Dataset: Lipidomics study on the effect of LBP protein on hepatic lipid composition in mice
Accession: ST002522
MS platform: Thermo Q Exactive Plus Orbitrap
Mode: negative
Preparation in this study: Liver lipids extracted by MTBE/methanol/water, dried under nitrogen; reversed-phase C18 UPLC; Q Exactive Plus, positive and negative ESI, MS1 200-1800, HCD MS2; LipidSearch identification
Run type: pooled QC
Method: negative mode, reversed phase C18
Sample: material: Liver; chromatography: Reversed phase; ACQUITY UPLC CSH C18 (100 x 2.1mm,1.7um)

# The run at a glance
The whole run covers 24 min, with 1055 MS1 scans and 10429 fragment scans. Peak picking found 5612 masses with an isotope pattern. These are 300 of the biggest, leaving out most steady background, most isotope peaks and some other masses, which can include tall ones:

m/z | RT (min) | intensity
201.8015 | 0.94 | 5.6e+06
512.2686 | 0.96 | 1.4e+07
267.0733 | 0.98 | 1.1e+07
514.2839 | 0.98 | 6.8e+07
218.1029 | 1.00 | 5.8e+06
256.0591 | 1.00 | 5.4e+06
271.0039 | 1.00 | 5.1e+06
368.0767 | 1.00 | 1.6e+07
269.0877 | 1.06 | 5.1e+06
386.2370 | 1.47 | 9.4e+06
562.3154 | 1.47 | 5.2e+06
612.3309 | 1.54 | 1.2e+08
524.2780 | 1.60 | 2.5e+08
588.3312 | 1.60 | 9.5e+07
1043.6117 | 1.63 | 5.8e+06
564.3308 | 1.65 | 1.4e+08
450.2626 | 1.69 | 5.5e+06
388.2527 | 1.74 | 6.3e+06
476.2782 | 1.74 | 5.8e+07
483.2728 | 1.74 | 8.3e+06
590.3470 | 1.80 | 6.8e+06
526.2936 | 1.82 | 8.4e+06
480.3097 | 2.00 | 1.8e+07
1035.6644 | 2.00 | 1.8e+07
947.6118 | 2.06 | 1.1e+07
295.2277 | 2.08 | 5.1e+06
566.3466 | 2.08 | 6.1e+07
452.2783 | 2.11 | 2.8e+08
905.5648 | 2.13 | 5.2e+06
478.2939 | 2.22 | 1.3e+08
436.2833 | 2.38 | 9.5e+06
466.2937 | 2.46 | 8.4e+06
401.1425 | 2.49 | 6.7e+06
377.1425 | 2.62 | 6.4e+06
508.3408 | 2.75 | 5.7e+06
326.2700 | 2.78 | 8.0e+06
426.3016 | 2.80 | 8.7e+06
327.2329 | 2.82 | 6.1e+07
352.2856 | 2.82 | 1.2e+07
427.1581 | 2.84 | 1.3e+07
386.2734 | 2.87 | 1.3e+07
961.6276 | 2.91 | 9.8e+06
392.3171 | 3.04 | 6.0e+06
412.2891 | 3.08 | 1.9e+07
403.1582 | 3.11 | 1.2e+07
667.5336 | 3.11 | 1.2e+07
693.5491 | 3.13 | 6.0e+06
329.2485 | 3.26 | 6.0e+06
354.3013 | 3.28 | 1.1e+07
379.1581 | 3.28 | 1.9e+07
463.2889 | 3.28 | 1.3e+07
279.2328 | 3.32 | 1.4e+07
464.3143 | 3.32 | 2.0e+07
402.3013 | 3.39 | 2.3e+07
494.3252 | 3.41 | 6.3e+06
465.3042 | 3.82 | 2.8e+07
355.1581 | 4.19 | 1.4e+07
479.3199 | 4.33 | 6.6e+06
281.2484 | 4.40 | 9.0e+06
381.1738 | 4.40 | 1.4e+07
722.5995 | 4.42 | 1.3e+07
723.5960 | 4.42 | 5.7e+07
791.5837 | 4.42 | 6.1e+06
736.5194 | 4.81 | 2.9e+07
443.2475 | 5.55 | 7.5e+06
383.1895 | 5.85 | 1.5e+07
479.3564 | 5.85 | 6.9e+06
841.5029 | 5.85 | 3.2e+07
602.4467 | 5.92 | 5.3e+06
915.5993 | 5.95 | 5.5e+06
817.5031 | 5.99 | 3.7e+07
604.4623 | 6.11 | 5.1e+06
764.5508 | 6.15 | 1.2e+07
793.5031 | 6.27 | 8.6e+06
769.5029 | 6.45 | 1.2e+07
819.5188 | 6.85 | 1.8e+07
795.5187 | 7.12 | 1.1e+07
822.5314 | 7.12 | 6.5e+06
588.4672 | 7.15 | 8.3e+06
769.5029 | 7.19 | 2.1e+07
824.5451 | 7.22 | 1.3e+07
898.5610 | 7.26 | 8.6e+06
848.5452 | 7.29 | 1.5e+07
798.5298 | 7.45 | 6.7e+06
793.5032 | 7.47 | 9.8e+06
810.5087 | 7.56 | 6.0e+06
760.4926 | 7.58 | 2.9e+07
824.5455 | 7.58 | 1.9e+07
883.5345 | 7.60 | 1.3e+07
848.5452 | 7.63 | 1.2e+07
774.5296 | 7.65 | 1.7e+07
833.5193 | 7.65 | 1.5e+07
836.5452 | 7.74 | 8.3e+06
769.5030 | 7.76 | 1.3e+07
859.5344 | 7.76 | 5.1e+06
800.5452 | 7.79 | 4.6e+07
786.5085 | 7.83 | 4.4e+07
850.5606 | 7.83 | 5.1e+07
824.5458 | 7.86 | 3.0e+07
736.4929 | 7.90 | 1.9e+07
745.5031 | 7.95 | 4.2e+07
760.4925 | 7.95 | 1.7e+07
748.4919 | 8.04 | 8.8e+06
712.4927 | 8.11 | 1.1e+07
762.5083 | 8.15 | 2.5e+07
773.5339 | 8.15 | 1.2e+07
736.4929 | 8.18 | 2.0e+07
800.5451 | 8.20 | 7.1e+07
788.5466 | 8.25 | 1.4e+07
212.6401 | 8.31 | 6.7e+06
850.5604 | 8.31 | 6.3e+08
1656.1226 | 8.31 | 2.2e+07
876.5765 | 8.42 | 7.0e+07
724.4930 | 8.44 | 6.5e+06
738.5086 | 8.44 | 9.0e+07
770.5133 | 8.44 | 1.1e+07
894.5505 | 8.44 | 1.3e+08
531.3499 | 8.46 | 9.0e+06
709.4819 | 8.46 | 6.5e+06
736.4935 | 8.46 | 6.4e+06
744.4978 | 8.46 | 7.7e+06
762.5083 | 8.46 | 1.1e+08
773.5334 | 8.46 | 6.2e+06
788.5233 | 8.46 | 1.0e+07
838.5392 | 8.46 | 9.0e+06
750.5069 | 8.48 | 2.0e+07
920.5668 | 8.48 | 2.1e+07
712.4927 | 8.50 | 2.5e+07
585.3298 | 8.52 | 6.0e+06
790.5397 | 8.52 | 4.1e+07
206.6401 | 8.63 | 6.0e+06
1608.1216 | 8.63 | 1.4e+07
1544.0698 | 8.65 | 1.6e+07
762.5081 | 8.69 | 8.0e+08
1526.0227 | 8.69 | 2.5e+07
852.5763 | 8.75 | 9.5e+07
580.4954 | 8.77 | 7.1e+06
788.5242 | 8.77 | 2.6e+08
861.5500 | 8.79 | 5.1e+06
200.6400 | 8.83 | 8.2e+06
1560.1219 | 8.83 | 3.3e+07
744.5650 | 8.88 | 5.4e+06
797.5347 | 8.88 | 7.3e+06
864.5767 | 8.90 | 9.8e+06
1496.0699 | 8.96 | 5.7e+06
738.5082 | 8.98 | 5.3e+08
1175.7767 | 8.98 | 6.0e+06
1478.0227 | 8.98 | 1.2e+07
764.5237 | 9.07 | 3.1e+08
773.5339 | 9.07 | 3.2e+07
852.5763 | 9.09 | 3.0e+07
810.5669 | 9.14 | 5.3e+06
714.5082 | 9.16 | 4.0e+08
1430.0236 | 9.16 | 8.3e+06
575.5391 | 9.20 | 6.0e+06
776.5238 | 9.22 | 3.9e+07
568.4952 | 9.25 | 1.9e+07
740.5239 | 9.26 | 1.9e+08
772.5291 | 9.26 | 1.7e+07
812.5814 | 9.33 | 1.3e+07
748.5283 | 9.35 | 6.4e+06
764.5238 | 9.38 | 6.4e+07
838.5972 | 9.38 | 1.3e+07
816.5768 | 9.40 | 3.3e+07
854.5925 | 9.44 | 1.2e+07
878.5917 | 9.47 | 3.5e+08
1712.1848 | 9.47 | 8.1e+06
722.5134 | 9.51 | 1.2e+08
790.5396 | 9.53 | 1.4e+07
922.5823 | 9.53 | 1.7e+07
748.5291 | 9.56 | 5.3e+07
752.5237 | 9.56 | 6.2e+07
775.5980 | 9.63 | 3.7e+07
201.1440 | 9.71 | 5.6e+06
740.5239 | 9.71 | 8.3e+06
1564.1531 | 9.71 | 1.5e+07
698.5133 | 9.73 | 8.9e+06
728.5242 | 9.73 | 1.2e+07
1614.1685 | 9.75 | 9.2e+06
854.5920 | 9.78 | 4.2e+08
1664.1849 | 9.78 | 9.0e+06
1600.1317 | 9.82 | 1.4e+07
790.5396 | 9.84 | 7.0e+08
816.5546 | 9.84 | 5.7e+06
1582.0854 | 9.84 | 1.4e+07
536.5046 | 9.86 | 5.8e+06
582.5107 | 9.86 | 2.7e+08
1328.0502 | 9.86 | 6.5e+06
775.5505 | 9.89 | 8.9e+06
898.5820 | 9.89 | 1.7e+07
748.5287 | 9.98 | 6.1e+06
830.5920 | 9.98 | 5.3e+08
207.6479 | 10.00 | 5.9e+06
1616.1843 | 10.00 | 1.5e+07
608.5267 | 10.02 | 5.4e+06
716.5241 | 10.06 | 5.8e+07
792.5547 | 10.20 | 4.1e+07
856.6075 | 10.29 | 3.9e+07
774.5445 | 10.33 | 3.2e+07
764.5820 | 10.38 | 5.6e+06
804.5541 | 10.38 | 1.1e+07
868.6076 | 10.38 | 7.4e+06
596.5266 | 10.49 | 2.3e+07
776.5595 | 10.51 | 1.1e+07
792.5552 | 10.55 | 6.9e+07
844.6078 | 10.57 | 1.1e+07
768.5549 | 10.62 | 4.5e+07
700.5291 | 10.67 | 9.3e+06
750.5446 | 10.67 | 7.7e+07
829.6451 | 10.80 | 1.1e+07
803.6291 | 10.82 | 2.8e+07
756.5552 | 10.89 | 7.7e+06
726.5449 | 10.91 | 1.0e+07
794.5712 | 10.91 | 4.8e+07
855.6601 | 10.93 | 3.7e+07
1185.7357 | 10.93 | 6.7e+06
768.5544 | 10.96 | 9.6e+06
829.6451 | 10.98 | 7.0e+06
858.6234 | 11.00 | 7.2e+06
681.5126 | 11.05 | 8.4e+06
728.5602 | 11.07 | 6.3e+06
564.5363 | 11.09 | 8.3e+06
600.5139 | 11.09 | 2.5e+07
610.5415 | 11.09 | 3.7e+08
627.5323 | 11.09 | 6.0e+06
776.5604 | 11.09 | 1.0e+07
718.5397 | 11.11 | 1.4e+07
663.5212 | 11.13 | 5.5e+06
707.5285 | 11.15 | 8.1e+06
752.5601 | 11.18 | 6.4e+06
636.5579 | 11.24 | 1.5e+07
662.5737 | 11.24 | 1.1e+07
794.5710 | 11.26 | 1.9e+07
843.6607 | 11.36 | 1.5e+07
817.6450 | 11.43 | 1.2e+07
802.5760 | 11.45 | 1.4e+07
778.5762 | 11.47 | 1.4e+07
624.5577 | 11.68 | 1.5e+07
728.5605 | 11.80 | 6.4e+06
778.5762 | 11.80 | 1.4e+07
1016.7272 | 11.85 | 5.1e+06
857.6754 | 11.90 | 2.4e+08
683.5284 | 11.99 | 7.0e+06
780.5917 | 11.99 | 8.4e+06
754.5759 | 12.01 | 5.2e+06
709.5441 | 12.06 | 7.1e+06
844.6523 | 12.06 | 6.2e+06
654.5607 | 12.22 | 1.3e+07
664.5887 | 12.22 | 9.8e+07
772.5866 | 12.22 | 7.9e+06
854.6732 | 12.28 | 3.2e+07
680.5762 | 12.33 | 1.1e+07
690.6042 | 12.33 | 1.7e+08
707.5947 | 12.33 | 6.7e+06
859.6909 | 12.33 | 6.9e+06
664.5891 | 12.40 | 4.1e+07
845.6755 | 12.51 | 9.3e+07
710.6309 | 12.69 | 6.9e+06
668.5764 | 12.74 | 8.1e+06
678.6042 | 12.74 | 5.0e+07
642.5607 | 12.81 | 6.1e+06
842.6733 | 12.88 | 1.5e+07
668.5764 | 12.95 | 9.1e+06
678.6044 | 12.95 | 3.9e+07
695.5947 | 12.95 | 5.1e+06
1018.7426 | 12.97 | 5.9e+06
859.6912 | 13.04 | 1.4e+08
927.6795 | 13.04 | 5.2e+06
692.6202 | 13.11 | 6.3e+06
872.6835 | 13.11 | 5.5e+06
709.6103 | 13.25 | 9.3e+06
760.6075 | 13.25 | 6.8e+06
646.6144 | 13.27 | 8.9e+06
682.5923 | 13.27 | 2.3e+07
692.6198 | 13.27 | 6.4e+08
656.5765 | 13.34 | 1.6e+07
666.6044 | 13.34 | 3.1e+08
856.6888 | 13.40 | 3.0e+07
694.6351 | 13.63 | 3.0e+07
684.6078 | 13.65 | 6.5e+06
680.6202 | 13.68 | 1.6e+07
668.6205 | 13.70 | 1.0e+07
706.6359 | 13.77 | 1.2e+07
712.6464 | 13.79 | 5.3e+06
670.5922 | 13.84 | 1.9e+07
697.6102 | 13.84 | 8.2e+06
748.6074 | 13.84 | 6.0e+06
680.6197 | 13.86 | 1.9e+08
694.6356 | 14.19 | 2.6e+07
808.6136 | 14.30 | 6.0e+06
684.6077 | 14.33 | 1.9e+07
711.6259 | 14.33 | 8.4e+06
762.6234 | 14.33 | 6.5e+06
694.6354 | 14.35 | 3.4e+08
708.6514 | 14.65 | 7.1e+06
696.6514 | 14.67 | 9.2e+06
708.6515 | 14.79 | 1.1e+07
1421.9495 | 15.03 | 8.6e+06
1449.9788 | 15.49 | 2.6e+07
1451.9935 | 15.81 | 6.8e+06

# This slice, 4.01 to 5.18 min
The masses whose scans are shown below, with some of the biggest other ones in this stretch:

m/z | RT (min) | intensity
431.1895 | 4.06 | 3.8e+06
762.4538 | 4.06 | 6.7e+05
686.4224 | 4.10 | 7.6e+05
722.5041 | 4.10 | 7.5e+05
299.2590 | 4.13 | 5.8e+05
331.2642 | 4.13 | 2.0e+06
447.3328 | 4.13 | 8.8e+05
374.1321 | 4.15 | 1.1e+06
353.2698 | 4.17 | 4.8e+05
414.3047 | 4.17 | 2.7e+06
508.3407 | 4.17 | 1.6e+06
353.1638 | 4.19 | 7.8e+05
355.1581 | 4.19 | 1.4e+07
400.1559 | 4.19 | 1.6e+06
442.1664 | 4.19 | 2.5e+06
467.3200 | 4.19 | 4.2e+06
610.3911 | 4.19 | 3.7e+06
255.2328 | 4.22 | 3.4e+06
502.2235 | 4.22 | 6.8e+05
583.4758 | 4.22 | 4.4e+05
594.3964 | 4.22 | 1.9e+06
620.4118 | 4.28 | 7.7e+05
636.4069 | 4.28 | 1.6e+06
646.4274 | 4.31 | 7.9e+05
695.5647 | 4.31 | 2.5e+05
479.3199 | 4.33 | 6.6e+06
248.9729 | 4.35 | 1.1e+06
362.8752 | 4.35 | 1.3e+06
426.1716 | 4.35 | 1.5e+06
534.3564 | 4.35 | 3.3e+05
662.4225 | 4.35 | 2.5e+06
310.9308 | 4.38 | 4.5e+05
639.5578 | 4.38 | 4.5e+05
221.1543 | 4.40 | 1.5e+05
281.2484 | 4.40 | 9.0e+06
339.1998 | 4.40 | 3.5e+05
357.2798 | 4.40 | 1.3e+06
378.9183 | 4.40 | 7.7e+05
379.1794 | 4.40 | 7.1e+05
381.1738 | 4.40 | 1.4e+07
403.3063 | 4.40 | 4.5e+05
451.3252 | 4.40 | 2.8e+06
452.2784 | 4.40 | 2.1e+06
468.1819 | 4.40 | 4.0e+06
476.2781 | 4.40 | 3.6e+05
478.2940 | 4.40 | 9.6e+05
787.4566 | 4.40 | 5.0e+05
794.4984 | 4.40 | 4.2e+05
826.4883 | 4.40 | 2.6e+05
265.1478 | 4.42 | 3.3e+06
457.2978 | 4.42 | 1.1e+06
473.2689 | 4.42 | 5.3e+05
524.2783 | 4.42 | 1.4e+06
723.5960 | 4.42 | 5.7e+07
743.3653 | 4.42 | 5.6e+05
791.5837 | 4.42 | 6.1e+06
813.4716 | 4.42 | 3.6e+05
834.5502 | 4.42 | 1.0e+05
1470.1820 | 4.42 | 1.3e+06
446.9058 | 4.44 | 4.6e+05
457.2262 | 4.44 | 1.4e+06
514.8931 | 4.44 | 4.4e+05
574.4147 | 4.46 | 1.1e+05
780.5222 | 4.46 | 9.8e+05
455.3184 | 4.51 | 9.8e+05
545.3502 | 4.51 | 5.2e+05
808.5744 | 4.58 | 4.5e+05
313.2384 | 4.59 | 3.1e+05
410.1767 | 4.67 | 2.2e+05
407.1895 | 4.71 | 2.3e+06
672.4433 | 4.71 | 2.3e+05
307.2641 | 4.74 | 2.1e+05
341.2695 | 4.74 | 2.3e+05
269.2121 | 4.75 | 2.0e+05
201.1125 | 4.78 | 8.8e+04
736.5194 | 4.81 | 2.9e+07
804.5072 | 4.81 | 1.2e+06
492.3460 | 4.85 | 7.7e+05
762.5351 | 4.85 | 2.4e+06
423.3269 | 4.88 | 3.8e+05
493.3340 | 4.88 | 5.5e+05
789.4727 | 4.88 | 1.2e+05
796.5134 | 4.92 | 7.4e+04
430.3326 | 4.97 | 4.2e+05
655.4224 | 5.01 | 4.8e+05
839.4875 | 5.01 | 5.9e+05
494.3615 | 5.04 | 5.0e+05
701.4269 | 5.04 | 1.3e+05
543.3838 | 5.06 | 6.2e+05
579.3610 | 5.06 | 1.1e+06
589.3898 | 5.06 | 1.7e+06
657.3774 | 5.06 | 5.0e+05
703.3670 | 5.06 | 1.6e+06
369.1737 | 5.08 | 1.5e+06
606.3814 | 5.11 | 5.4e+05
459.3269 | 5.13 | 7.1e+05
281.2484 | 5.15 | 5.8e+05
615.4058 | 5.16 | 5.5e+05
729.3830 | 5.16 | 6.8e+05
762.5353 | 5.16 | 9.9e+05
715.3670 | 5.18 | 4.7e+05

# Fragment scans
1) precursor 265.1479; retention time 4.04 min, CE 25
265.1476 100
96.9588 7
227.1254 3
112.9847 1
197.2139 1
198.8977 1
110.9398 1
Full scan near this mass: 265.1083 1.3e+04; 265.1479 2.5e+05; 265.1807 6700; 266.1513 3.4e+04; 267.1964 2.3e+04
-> Tentative composition C12H25O4S-.

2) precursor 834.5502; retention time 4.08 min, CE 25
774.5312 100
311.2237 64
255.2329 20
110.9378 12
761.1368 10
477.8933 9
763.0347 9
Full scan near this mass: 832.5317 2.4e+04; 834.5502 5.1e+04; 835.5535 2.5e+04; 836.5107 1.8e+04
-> Ion formula C43H81NO12P-; adduct and structure open.

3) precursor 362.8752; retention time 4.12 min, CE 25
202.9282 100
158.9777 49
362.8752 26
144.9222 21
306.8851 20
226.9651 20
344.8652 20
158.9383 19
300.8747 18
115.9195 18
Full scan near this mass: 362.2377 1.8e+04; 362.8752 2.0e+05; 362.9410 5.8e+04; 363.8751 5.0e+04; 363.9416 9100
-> Reads as inorganic or metal-containing ion. Confidence 0.80.

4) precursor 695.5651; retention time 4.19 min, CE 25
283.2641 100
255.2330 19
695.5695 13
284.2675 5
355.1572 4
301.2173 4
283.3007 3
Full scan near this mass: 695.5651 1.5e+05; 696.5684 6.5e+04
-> Formula candidates: C44H76N2O2P- 0.40.

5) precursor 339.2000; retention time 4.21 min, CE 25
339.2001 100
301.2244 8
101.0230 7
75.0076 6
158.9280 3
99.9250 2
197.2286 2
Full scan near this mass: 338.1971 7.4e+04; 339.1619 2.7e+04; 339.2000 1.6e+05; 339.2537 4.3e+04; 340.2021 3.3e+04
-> Tentative composition C18H28NO5-. The selected precursor is its M+1 isotope peak.

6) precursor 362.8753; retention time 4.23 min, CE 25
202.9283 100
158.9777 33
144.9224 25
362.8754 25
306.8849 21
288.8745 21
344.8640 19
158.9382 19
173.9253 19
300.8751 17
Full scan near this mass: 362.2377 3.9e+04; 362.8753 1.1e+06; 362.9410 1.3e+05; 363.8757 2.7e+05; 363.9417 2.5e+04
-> Reads as inorganic or metal-containing ion. Confidence 0.80.

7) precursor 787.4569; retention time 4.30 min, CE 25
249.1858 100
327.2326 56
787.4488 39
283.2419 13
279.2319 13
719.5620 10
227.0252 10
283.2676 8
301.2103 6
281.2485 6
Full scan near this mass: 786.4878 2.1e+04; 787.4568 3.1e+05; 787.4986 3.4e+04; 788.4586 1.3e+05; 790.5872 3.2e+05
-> Ion C44H68O10P-, likely [M-H]- of C44H69O10P; structure open. Confidence 0.91. Class: Glycerophospholipids.
Peak assignments:
- 249.1858: C16H25O2-
- 279.2319: C18H31O2-
- 281.2485: C18H33O2-
- 327.2326: C22H31O2-
- 787.4488: C44H68O10P- (precursor)

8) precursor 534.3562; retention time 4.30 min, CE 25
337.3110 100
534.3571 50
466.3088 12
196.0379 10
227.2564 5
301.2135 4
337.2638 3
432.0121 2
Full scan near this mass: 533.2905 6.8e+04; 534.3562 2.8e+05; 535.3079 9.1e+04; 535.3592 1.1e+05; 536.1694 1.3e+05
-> Lipid: LPE 22:1 (C27H54NO7P, [M-H]-).
Peak assignments:
- 196.0379: C5H11NO5P-
- 337.3110: C22H41O2- (C5H12NO5P lost)
- 466.3088: C26H45NO4P-
- 534.3571: C27H53NO7P- (precursor)

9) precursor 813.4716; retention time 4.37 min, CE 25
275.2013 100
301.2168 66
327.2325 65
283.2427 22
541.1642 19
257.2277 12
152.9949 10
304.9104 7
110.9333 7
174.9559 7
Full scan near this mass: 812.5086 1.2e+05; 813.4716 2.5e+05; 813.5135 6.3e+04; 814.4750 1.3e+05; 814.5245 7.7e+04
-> Lipid: PG 40:10 (C46H71O10P, [M-H]-).
Peak assignments:
- 152.9949: C3H6O5P-
- 257.2277: C19H29-
- 275.2013: C18H27O2-
- 283.2427: C21H31-
- 301.2168: C20H29O2-
- 327.2325: C22H31O2-

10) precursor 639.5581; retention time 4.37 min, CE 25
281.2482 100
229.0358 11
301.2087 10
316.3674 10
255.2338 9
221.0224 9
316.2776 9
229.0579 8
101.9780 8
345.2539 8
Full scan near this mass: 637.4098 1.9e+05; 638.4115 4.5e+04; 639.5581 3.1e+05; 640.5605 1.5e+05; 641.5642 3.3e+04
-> Tentative composition C39H75O6-.
Peak assignments:
- 281.2482: C18H33O2-

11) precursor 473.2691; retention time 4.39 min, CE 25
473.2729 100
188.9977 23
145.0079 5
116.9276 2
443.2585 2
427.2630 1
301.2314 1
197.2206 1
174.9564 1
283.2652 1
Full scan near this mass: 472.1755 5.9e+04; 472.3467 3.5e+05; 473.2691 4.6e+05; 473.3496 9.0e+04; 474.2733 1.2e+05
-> Formula candidates: C23H41N2O6S- 0.65. Assuming C23H41N2O6S-: peaks explained: 443.2585 C22H39N2O5S-, 427.2630 C22H39N2O4S-, 301.2314 C16H33N2OS-, 188.9977 C5H5N2O4S-, 145.0079 C4H5N2O2S-.

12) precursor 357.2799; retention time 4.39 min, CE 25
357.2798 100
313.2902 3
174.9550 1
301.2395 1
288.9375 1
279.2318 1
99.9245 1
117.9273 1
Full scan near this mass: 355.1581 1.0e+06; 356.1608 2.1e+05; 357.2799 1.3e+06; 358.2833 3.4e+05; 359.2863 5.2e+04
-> A weak lead: FA 24:5, C24H38O2, [M-H]-.

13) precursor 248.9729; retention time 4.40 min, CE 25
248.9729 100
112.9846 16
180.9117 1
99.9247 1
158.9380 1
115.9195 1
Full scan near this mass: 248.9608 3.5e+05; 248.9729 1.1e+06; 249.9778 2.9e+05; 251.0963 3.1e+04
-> Reads as inorganic or metal-containing ion. This scan alone may not settle the call. Confidence 0.78.

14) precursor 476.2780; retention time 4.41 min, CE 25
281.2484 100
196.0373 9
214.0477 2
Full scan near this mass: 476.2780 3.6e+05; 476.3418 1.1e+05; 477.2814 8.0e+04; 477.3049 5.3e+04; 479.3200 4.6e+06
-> Probably LPE 18:2, C23H44NO7P, as [M-H]-. Confidence 0.86.
Peak assignments:
- 196.0373: C5H11NO5P-
- 281.2484: C18H33O2- (C5H10NO5P lost)

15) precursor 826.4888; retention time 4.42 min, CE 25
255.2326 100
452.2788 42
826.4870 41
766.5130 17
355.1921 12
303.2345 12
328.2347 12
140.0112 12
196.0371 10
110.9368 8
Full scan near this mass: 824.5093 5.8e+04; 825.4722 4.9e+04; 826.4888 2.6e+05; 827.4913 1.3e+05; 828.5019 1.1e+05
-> A weak lead: PE 38:6;O4, C43H74NO12P, [M-H]-. Confidence 0.66.
Peak assignments:
- 140.0112: C2H7NO4P-
- 196.0371: C5H11NO5P-
- 255.2326: C16H31O2-
- 355.1921: C22H27O4-
- 452.2788: C21H43NO7P-
- 826.4870: C43H73NO12P- (precursor)

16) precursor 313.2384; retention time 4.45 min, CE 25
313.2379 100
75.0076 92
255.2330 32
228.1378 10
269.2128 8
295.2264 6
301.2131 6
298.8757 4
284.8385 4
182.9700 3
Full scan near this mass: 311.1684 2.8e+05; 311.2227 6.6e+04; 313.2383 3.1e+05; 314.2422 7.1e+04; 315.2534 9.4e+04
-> Ion C18H33O4-, likely [M-H]- of C18H34O4; structure open.

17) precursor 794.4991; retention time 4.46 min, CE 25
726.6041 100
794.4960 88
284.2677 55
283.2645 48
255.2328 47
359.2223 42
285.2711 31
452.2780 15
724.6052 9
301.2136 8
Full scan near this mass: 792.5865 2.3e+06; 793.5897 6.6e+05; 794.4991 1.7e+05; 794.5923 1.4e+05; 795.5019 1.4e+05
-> Tentative composition C43H73NO10P-. Confidence 0.80. Class: Glycerophospholipids.
Peak assignments:
- 255.2328: C16H31O2-
- 283.2645: C18H35O2-
- 359.2223: C22H31O4-
- 452.2780: C21H43NO7P-
- 794.4960: C43H73NO10P- (precursor)

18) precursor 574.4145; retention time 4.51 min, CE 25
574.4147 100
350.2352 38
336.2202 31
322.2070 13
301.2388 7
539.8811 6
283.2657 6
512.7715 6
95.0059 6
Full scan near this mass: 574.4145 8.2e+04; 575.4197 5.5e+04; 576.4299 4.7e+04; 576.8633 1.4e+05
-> Tentative composition C31H60NO6S-.

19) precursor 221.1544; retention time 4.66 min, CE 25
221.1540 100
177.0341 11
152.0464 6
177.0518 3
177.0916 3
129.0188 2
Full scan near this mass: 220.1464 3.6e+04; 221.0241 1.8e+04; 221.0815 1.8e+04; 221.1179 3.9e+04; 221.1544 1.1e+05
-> Ion formula C14H21O2-; adduct and structure open. Possibly formed in the source.

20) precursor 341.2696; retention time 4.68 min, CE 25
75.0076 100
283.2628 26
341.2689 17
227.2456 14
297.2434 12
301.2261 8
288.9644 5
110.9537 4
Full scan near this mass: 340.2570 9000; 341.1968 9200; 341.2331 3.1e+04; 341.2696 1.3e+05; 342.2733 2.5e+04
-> Ion formula C20H37O4-; adduct and structure open. This scan alone may not settle the call.

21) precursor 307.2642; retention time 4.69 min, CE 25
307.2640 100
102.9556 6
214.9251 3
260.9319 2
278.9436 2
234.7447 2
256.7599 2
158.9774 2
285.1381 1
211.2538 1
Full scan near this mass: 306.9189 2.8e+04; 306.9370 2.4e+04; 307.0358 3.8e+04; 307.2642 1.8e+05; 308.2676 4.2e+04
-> Tentative composition C20H35O2-.

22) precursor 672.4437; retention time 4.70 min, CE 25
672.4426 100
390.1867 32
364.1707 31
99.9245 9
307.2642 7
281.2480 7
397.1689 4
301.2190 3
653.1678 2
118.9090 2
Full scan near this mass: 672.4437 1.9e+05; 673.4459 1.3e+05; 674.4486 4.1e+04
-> Formula candidates: C46H58NO3- 0.25; C34H62N3O10- 0.16.

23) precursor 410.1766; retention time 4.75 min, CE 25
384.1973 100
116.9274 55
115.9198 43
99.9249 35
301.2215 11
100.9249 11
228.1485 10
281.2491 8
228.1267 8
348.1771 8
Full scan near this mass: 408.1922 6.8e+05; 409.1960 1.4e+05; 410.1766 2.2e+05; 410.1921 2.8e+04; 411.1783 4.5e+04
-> Probably not a sample metabolite as such: iron adduct ion, FeC17H37NO4Cl-. Confidence 0.70.

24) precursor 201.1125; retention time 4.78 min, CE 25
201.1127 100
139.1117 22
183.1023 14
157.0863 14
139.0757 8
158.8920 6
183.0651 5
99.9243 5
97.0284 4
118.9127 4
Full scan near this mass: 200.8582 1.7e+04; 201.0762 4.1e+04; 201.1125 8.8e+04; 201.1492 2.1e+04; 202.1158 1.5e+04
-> Tentative composition C10H17O4-. The spectrum may be mixed.

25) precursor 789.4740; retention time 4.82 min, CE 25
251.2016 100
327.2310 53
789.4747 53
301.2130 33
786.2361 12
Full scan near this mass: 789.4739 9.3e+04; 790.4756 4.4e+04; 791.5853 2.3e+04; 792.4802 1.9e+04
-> Ion C44H70O10P-, likely [M-H]- of C44H71O10P; structure open. Confidence 0.98.
Peak assignments:
- 251.2016: C16H27O2-
- 327.2310: C15H36O5P-
- 789.4747: C44H70O10P- (precursor)

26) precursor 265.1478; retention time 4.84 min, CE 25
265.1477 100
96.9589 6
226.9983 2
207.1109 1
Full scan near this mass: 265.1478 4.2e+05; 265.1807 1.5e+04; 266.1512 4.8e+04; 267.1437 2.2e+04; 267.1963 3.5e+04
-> Tentative composition C12H25O4S-.

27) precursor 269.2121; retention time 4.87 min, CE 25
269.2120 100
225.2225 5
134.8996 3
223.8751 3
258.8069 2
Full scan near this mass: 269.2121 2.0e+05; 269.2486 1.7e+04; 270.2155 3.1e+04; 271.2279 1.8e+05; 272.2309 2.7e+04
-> Tentative composition C16H29O3-.

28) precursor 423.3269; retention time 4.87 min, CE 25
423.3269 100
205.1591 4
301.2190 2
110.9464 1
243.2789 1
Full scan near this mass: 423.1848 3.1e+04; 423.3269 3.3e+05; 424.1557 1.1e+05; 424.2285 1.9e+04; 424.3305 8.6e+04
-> Ion C29H43O2-, likely [M-H]- of C29H44O2; structure open. Confidence 0.98.
Candidates for C29H44O2 [M-H]-, with the chance of each:
- CC(C)(C)c1cc(Cc2cc(C(C)(C)C)cc(C(C)(C)C)c2O)c(O)c(C(C)(C)C)c1, p=11%
- Antioxidant 702, CC(C)(C)c1cc(Cc2cc(C(C)(C)C)c(O)c(C(C)(C)C)c2)cc(C(C)(C)C)c1O, p=9%
- CC(C)(C)c1cc(O)c(Cc2c(O)cc(C(C)(C)C)cc2C(C)(C)C)c(C(C)(C)C)c1, p=4%
- none of these, p=76%
Peak assignments:
- 205.1591: C14H21O-
- 423.3269: C29H43O2- (precursor)

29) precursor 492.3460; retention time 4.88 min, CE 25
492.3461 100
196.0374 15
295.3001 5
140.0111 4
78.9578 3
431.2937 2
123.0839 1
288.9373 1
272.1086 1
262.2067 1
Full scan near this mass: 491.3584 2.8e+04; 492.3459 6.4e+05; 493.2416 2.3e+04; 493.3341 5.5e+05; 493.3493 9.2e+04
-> Ion formula C25H51NO6P-; adduct and structure open. Confidence 0.98. Class: Glycerophospholipids.
Peak assignments:
- 140.0111: C2H7NO4P-
- 196.0374: C5H11NO5P-
- 295.3001: C20H39O- (C5H12NO5P lost)
- 431.2937: C23H44O5P- (C2H7NO lost)
- 492.3461: C25H51NO6P- (precursor)

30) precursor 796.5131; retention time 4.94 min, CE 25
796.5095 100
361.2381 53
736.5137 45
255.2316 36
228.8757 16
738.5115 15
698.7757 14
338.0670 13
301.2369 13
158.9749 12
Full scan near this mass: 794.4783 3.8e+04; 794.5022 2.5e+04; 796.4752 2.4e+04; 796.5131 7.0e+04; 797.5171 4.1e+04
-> Tentative composition C43H75NO10P-.

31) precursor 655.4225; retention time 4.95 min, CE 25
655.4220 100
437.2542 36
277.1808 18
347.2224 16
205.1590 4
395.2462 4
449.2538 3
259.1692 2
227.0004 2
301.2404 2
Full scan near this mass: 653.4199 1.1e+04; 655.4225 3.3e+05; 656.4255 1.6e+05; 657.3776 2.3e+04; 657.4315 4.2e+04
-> Tentatively CC(C)(C)c1cc(CCC(=O)OCC(CO)(CO)COC(=O)CCc2cc(C(C)(C)C)c(O)c(C(C)(C)C)c2)cc(C(C)(C)C)c1O or a related isomer (C39H60O8, [M-H]-). Confidence 0.53. Class: Benzene and substituted derivatives.
Candidates for C39H60O8 [M-H]-, with the chance of each:
- CC(C)(C)c1cc(CCC(=O)OCC(CO)(CO)COC(=O)CCc2cc(C(C)(C)C)c(O)c(C(C)(C)C)c2)cc(C(C)(C)C)c1O, p=38%
- none of these, p=62%
Peak assignments:
- 205.1590: C14H21O-
- 259.1692: C17H23O2-
- 277.1808: C17H25O3-
- 347.2224: C21H31O4-
- 437.2542: C24H37O7-
- 449.2538: C25H37O7-
- 655.4220: C39H59O8- (precursor)

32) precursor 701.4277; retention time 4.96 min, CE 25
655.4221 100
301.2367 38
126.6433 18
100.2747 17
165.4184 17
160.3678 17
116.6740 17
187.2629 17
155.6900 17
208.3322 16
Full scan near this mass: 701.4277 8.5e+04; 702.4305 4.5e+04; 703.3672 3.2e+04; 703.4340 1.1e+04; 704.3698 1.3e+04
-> Elutes with scan 31, and together they fit one molecule, C39H60O8, as [M-H]- there and [M+HCOO]- here. The ion is then C40H61O10-.

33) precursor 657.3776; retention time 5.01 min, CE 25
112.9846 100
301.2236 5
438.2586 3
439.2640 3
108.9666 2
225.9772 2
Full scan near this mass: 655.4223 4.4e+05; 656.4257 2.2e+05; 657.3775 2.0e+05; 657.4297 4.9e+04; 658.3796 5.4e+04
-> Tentative composition C31H58N2NaO9S-. Another ion of the same compound would help confirm this. Confidence 0.54.
Peak assignments:
- 112.9846: C2H2NaO4-

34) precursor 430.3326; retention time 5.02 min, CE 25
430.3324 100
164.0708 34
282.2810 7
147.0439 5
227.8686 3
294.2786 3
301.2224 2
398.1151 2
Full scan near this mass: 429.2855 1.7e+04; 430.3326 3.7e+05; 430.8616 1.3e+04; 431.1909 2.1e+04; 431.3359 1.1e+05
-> Likely N-Stearoyl phenylalanine, CCCCCCCCCCCCCCCCCC(=O)NC(Cc1ccccc1)C(=O)O or a close isomer (C27H45NO3, [M-H]-). Confidence 0.78. Class: Carboxylic acids and derivatives.
Peak assignments:
- 164.0708: C9H10NO2-
- 430.3324: C27H44NO3- (precursor)

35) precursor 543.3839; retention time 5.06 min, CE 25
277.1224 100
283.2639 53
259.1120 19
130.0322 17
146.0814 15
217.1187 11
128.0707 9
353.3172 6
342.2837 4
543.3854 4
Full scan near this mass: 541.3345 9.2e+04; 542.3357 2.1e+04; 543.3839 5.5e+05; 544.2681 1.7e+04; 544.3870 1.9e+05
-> Ion C29H55N2O5S-, likely [M-H]- of C29H56N2O5S; structure open. Confidence 0.87.
Candidates for C29H56N2O5S [M-H]-, with the chance of each:
- CCCCCCCCCCCCCCCCCC(=O)SCCNC(=O)CCNC(=O)C(O)C(C)(C)CO (in silico), p=17%
- none of these, p=83%
Peak assignments:
- 128.0707: C6H10NO2-
- 130.0322: C5H8NOS-
- 146.0814: C6H12NO3-
- 217.1187: C9H17N2O4-
- 283.2639: C18H35O2-
- 342.2837: C20H40NOS-
- 353.3172: C21H41N2O2- (C8H14O3S lost)
- 543.3854: C29H55N2O5S- (precursor)

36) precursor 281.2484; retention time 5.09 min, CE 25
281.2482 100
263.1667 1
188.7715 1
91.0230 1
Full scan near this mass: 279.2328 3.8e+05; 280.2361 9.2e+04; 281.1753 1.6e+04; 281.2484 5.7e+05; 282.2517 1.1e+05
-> Tentative composition C18H33O2-.

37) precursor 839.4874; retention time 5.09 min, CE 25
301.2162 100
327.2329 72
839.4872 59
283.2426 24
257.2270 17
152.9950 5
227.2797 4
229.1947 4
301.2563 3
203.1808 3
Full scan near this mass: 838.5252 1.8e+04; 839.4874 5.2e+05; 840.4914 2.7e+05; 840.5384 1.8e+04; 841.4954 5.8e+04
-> [M-H]- of PG 20:5_22:6, C48H73O10P (rule-based lipid annotation).
Peak assignments:
- 152.9950: C3H6O5P-
- 257.2270: C19H29-
- 283.2426: C21H31-
- 301.2162: C20H29O2-
- 327.2329: C22H31O2-
- 839.4872: C48H72O10P- (precursor)

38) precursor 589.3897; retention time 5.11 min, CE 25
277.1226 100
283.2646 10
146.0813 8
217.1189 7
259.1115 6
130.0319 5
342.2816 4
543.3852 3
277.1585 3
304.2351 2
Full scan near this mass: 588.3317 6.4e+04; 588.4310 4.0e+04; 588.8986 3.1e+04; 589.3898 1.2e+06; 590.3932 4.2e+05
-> Comes out with scan 35, and the two masses fit one molecule, C29H56N2O5S, as [M-H]- there and [M+HCOO]- here. That would make the ion C30H57N2O7S-.
Peak assignments:
- 146.0813: C6H12NO3-
- 217.1189: C9H17N2O4-
- 259.1115: C11H19N2O3S-
- 283.2646: C18H35O2-

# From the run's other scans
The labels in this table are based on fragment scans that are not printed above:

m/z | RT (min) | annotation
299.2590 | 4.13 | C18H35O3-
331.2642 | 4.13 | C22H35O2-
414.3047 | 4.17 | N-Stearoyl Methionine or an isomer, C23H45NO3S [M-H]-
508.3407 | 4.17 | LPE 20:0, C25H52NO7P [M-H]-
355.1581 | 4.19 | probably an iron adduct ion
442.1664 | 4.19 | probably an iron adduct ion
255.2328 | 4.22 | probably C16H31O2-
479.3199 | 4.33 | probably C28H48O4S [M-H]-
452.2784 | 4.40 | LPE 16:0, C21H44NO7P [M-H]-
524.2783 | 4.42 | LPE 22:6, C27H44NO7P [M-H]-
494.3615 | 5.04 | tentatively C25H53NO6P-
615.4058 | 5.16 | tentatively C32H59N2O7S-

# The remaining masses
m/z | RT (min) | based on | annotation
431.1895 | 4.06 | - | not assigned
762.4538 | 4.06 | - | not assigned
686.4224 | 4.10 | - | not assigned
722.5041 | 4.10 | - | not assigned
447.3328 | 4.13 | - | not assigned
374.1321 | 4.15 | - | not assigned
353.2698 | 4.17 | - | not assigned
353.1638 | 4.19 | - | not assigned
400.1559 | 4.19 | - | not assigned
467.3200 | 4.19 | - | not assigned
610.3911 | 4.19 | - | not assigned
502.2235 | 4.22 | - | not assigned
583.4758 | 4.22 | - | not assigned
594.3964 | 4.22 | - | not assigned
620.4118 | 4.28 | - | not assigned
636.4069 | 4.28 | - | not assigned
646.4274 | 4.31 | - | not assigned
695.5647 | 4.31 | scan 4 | not assigned
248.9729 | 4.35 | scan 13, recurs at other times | probably an inorganic or metal-containing ion (perhaps background, or a peak's tail)
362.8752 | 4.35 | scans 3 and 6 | probably an inorganic or metal-containing ion
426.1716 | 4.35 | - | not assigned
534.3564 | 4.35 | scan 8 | LPE 22:1, C27H54NO7P [M-H]-
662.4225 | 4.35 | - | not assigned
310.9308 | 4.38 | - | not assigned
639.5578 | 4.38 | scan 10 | tentatively C39H75O6-
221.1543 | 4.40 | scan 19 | probably C14H21O2-
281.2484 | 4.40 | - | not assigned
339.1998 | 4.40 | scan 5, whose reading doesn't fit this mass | not assigned
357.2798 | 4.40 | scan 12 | tentatively FA 24:5, C24H38O2 [M-H]-
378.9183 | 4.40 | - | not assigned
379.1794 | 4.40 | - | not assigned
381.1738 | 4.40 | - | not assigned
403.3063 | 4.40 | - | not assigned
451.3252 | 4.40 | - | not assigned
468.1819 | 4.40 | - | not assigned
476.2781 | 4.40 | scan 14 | likely LPE 18:2, C23H44NO7P [M-H]-
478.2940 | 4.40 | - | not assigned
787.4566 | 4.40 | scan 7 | probably C44H69O10P [M-H]-
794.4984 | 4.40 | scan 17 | tentatively C43H73NO10P-
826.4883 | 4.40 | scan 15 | tentatively PE 38:6;O4, C43H74NO12P [M-H]-
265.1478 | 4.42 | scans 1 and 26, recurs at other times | tentatively C12H25O4S- (perhaps background, or a peak's tail)
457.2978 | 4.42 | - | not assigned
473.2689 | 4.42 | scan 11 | not assigned
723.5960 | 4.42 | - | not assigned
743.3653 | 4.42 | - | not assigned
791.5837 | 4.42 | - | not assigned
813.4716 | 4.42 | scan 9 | PG 40:10 or its isomer BMP, C46H71O10P [M-H]-
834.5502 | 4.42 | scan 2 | probably C43H81NO12P-
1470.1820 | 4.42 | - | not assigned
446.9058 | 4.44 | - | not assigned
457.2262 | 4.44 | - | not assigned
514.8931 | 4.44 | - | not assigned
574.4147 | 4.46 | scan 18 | tentatively C31H60NO6S-
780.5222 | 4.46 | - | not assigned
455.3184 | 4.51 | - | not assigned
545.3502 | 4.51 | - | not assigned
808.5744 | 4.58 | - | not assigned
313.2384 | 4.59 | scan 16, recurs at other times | probably C18H34O4 [M-H]- (perhaps background, or a peak's tail)
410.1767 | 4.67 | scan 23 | probably an iron adduct ion
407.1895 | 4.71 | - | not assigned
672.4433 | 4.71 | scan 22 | not assigned
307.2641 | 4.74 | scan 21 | tentatively C20H35O2-
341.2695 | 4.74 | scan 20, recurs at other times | probably C20H37O4- (perhaps background, or a peak's tail)
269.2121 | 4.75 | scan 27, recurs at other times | tentatively C16H29O3- (perhaps background, or a peak's tail)
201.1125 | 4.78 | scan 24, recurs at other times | tentatively C10H17O4- (the spectrum may be mixed) (perhaps background, or a peak's tail)
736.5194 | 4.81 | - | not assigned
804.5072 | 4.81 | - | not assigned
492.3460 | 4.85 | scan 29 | C25H51NO6P-
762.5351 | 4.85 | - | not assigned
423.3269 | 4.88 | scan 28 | probably C29H44O2 [M-H]-
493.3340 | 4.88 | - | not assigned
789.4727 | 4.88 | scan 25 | probably C44H71O10P [M-H]-
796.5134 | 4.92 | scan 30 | tentatively C43H75NO10P-
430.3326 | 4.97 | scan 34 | likely N-Stearoyl phenylalanine or an isomer, C27H45NO3 [M-H]-
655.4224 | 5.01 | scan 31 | tentatively CC(C)(C)c1cc(CCC(=O)OCC(CO)(CO)COC(=O)CCc2cc(C(C)(C)C)c(O)c(C(C)(C)C)c2)cc(C(C)(C)C)c1O or an isomer, C39H60O8 [M-H]-, usually a lab contaminant
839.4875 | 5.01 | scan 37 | PG 20:5_22:6 or its isomer BMP, C48H73O10P [M-H]-
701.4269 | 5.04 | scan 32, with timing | probably [M+HCOO]- of the molecule that gives 655.4224 (C39H60O8), usually a lab contaminant
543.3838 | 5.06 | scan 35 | probably C29H56N2O5S [M-H]-
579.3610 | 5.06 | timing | probably [M+Cl]- of the molecule that gives 543.3838 (C29H56N2O5S)
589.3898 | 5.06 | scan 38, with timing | probably [M+HCOO]- of the molecule that gives 543.3838 (C29H56N2O5S)
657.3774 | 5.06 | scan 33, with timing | tentatively C31H58N2NaO9S-, though it may just be [M+CF3COO]- of the molecule that gives 543.3838 (C29H56N2O5S)
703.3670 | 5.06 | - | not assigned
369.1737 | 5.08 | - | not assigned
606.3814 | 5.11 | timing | probably [M+NO3]- of the molecule that gives 543.3838 (C29H56N2O5S)
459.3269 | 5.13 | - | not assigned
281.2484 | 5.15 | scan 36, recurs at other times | tentatively C18H33O2- (perhaps background, or a peak's tail)
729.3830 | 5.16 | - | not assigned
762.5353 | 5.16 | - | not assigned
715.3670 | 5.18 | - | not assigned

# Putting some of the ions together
- At 5.01 min, 2 masses probably come from one molecule, tentatively CC(C)(C)c1cc(CCC(=O)OCC(CO)(CO)COC(=O)CCc2cc(C(C)(C)C)c(O)c(C(C)(C)C)c2)cc(C(C)(C)C)c1O or an isomer (C39H60O8), usually a lab contaminant: 655.4224 [M-H]- and 701.4269 [M+HCOO]-.
- At 5.06 min, 4 masses probably come from one molecule, C29H56N2O5S: 543.3838 [M-H]-, 589.3898 [M+HCOO]-, 579.3610 [M+Cl]- and 606.3814 [M+NO3]-.